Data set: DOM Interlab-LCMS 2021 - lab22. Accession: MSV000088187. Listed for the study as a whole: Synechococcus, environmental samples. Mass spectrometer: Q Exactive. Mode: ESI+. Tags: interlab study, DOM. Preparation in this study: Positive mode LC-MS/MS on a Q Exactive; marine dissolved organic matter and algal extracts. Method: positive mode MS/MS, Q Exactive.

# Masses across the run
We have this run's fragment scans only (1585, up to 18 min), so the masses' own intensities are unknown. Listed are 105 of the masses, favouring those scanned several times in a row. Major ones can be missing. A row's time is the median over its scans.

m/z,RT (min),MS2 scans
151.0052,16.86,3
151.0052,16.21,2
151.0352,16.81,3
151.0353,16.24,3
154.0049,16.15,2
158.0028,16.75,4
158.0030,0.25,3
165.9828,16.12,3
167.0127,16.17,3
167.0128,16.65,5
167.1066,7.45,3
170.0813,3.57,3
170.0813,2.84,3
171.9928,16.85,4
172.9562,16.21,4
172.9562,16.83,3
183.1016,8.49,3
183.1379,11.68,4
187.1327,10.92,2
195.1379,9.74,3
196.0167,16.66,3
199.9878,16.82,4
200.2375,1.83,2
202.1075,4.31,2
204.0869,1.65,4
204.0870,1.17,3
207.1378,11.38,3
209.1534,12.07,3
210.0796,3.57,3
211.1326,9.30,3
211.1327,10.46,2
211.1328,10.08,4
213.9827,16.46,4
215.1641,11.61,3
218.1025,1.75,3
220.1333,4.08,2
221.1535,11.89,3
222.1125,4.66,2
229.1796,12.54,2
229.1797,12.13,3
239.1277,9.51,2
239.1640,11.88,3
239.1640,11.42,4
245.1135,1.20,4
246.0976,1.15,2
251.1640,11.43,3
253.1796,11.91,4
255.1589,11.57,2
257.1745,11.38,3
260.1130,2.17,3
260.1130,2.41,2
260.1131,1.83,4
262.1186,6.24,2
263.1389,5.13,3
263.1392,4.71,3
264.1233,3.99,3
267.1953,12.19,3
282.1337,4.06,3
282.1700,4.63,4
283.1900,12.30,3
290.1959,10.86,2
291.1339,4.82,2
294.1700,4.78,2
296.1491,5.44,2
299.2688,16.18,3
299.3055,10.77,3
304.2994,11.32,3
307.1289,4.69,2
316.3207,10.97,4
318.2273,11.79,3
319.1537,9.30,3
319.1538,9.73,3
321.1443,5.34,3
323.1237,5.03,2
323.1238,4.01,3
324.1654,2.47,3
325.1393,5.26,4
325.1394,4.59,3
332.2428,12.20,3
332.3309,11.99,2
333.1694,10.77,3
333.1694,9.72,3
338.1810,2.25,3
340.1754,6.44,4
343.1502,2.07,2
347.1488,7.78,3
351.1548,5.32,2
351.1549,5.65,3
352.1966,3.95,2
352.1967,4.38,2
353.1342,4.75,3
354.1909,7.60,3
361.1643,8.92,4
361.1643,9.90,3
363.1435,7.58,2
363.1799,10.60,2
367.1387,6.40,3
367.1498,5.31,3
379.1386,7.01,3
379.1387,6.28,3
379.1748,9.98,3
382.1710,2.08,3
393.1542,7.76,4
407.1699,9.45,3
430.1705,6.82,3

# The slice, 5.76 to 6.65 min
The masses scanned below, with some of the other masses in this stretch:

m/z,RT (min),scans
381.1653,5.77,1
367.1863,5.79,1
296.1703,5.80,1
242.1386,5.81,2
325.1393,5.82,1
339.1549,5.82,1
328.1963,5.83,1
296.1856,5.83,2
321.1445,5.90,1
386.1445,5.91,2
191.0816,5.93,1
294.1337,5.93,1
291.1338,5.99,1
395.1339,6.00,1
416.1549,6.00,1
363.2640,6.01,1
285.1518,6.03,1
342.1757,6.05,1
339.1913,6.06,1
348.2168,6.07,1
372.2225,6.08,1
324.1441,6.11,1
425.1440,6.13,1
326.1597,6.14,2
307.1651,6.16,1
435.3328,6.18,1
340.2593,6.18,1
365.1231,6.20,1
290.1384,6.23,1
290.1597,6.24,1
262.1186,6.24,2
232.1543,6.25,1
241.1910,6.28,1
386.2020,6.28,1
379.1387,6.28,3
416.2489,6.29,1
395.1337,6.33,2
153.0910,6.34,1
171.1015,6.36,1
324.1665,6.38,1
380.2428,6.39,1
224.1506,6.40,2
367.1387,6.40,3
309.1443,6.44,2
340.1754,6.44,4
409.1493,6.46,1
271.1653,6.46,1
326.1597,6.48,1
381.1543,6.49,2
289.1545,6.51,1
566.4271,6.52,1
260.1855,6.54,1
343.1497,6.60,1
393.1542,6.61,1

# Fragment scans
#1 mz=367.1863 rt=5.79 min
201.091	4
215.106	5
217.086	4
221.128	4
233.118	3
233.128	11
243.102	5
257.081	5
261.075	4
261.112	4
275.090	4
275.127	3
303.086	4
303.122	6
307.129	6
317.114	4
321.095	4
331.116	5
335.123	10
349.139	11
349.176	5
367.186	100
Precursor loses H2O to 349.176, C6H10O4 to 221.128. Tentative composition C18H27N2O6+. The call may need more than this one scan. Confidence 0.57.

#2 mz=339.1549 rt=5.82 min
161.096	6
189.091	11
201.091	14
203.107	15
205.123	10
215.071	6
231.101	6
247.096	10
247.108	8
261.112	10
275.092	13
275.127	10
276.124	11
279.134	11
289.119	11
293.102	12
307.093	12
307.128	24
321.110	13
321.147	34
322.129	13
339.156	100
Precursor loses NH3 to 322.129, CH4O to 307.128, C2H4O2 to 279.134. Tentative composition C16H23N2O6+. Confidence 0.67.

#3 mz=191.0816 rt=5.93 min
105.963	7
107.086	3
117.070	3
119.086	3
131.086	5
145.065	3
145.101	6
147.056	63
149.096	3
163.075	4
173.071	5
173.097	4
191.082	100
Likely formula C10H10N2O2 ([M+H]+, ion C10H11N2O2+). Confidence 0.88.
Chance of each structure for C10H10N2O2 [M+H]+: 3-(2-Hydroxyethyl)quinazolin-4(3H)-one, O=c1c2ccccc2ncn1CCO, p=0.10 | 2-[(1S)-1-hydroxyethyl]-1H-quinazolin-4-one, CC(O)c1nc(O)c2ccccc2n1, p=0.05 | other, p=0.85

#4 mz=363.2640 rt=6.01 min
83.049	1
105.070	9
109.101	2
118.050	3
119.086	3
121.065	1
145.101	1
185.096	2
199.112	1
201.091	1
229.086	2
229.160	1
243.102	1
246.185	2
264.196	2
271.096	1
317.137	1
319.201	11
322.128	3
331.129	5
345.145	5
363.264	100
Fragments with one fitting formula: 121.065 C8H9O+, 119.086 C9H11+, 118.050 C4H8NO3+, 109.101 C8H13+, 105.070 C8H9+. No formula scored well. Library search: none.

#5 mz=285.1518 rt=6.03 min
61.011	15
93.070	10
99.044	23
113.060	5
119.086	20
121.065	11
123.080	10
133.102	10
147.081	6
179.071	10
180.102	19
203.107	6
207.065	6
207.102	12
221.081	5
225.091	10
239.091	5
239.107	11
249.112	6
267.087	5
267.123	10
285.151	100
Tentative composition C15H25O3S+. Confidence 0.60.

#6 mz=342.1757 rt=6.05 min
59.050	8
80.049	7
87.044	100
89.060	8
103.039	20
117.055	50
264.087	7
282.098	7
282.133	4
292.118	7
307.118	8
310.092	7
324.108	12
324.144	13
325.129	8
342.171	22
Tentative composition C13H28NO9+. Confidence 0.51.

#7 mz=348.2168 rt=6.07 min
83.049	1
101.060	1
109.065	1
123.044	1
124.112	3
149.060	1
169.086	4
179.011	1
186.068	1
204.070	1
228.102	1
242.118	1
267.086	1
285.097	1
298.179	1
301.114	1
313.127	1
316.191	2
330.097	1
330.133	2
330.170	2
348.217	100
Precursor loses CH4O to 316.191. Tentative composition C20H30NO4+. Confidence 0.89.

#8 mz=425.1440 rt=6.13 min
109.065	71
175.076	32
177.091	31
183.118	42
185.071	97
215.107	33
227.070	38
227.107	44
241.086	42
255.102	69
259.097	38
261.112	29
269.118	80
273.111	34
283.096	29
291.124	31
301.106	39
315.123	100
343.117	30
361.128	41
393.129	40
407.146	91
Precursor loses CH2O2 + H2O to 361.128. Tentative composition C20H25O10+. Confidence 0.83.

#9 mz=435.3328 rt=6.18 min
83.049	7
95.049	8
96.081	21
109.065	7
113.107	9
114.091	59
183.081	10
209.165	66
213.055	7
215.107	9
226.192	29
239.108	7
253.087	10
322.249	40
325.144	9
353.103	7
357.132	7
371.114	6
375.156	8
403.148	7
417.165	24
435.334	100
Peaks explained: 322.249 C18H32N3O2+, 226.192 C12H24N3O+, 209.165 C12H21N2O+, 183.081 C13H11O+, 114.091 C6H12NO+, 96.081 C6H10N+. Likely formula C24H42N4O3 ([M+H]+, ion C24H43N4O3+). Confidence 0.73.

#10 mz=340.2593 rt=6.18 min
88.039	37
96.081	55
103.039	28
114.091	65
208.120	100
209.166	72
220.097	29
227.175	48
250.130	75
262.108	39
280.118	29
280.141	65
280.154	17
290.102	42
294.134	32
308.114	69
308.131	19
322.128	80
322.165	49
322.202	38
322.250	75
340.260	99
Precursor loses H2O to 322.250. Tentative composition C18H34N3O3+. The call may need more than this one scan.

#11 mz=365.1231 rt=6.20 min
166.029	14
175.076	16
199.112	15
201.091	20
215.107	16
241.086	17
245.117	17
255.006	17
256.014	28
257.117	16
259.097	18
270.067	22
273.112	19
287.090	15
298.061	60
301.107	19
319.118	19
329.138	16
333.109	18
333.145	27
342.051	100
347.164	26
Precursor loses CH2O2 to 319.118, CH2O2 + H2O to 301.107. Tentative composition C18H21O8+. This ion alone may not settle the call.

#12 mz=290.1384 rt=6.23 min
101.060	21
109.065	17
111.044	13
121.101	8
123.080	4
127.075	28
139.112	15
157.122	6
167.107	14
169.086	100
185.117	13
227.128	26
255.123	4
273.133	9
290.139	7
Tentative composition C16H20NO4+. Confidence 0.74.

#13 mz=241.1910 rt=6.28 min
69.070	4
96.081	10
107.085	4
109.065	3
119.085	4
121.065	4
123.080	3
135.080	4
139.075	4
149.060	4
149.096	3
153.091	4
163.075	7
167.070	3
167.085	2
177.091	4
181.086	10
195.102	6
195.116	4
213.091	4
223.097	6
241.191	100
Tentative composition C13H25N2O2+.

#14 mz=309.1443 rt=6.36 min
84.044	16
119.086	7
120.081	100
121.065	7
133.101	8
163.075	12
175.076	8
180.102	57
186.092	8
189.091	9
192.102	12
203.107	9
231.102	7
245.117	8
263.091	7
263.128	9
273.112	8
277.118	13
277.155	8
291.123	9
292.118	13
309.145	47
Precursor loses NH3 to 292.118, CH4O to 277.118, C5H7NO3 to 180.102. Tentative composition C15H21N2O5+. A better scan would help confirm this. Confidence 0.80.
Chance of each structure for C15H20N2O5 [M+H]+: COC(=O)CC(N)C(=O)NC(Cc1ccccc1)C(=O)OC, p=0.15 | other, p=0.85

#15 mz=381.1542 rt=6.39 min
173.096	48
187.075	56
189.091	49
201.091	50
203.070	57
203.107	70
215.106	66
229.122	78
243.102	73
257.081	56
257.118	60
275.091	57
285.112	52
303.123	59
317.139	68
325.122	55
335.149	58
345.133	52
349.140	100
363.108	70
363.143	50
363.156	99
Precursor loses 2 H2O to 345.133, CH2O2 to 335.149, CH2O2 + H2O to 317.139, C6H12O6 to 201.091. Fragment formulas: 317.139 C18H21O5+, 257.118 C16H17O3+, 243.102 C15H15O3+, 229.122 C15H17O2+, 215.106 C14H15O2+, 203.107 C13H15O2+. Likely formula C19H24O8 ([M+H]+, ion C19H25O8+). Confidence 0.90.

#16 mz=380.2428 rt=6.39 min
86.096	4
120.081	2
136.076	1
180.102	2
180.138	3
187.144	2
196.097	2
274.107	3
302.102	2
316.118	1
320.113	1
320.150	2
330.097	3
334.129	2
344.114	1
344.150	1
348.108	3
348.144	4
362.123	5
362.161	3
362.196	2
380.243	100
Fragments with one fitting formula: 136.076 C8H10NO+, 120.081 C8H10N+, 86.096 C5H12N+. Often a marker: 136.076 (tyrosine immonium), 120.081 (phenylalanine immonium), 86.096 (leucine or isoleucine immonium); isomers are possible. No formula scored well. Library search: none.

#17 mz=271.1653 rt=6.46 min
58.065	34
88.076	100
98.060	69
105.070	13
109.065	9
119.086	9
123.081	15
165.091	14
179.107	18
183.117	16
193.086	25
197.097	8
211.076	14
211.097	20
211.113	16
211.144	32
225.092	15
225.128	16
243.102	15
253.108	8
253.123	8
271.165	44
Precursor loses C2H4O2 to 211.144. Tentative composition C13H23N2O4+. This ion alone may not settle the call. Confidence 0.73.

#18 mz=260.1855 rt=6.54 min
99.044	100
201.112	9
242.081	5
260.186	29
The ion is C13H26NO4+. Confidence 1.00.
Chance of each structure for C13H26NO4 [M]+: [4-carboxy-3-(3-methylbutanoyloxy)butyl]-trimethylazanium, CC(C)CC(=O)OC(CC[N+](C)(C)C)CC(=O)O, p=0.08 | (4-carboxy-3-pentanoyloxybutyl)-trimethylazanium, CCCCC(=O)OC(CC[N+](C)(C)C)CC(=O)O, p=0.05 | other, p=0.87

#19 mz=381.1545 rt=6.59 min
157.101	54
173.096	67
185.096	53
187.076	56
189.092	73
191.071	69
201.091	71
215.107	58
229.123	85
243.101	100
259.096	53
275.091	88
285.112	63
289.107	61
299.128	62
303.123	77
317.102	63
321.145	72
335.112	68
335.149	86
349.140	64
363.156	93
Precursor loses CH2O2 to 335.149, C2H6O to 335.112, C6H12O6 to 201.091. Likely formula C19H24O8 ([M+H]+, ion C19H25O8+). Confidence 0.79.

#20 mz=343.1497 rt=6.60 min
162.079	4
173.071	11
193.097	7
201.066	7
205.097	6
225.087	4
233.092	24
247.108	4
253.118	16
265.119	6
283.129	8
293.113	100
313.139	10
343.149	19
Assigned product ions: 313.139 C14H21N2O6+, 293.113 C14H17N2O5+, 283.129 C13H19N2O5+, 253.118 C12H17N2O4+, 233.092 C12H13N2O3+, 173.071 C10H9N2O+. Likely formula C15H22N2O7 ([M+H]+, ion C15H23N2O7+). Confidence 0.98. Class: Carboxylic acids and derivatives.

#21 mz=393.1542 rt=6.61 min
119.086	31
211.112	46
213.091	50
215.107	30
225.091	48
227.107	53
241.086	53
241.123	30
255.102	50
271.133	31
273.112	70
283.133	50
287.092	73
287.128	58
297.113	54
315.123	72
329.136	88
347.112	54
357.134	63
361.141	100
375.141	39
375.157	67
Precursor loses 2 H2O to 357.134, C2H6O to 347.112, C6H12O6 to 213.091. Fragments: 315.123 C18H19O5+, 287.092 C16H15O5+, 273.112 C16H17O4+. Tentative composition C20H25O8+. Confidence 0.84.

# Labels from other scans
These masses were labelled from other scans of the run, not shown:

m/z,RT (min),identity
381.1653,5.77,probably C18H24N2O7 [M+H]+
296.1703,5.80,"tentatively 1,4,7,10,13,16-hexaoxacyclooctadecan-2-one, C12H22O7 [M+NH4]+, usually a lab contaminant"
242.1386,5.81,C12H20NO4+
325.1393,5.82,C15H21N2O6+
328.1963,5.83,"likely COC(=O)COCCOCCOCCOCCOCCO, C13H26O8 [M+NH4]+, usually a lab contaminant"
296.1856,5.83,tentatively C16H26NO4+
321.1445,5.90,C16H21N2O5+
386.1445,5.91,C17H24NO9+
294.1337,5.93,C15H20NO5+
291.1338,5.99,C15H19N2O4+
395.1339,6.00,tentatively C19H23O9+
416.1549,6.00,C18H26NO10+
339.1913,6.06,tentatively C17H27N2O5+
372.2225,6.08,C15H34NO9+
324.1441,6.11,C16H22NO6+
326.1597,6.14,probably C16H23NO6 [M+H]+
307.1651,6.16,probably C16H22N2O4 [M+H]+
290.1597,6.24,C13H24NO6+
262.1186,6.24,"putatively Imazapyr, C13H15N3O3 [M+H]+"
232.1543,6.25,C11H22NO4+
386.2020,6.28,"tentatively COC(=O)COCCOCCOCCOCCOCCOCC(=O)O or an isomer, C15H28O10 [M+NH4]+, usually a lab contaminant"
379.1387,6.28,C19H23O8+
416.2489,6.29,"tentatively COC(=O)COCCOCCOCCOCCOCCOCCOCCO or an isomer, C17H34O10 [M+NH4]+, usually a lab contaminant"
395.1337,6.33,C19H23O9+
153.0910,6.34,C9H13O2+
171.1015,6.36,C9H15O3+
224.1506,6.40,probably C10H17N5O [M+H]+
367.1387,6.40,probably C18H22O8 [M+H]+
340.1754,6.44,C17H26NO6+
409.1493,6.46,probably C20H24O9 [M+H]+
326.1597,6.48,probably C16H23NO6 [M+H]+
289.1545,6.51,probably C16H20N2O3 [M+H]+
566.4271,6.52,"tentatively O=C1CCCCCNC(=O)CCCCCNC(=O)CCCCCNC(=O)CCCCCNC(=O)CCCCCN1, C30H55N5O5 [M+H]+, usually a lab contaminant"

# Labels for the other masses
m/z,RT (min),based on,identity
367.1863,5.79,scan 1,tentatively C18H27N2O6+
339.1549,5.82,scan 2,tentatively C16H23N2O6+
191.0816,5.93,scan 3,probably C10H10N2O2 [M+H]+
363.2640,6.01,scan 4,not assigned
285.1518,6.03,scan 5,tentatively C15H25O3S+
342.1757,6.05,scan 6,tentatively C13H28NO9+
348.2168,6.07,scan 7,tentatively C20H30NO4+
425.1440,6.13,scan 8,tentatively C20H25O10+
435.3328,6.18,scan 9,probably C24H42N4O3 [M+H]+
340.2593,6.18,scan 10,tentatively C18H34N3O3+
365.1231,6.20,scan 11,tentatively C18H21O8+
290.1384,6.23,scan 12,tentatively C16H20NO4+
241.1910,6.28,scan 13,tentatively C13H25N2O2+
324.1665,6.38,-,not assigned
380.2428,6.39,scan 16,not assigned
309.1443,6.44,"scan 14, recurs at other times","tentatively C15H21N2O5+ (perhaps background, or a peak's tail)"
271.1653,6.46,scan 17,tentatively C13H23N2O4+
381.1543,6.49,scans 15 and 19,probably C19H24O8 [M+H]+
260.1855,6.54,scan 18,C13H26NO4+
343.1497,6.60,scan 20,probably C15H22N2O7 [M+H]+
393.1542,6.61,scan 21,tentatively C20H25O8+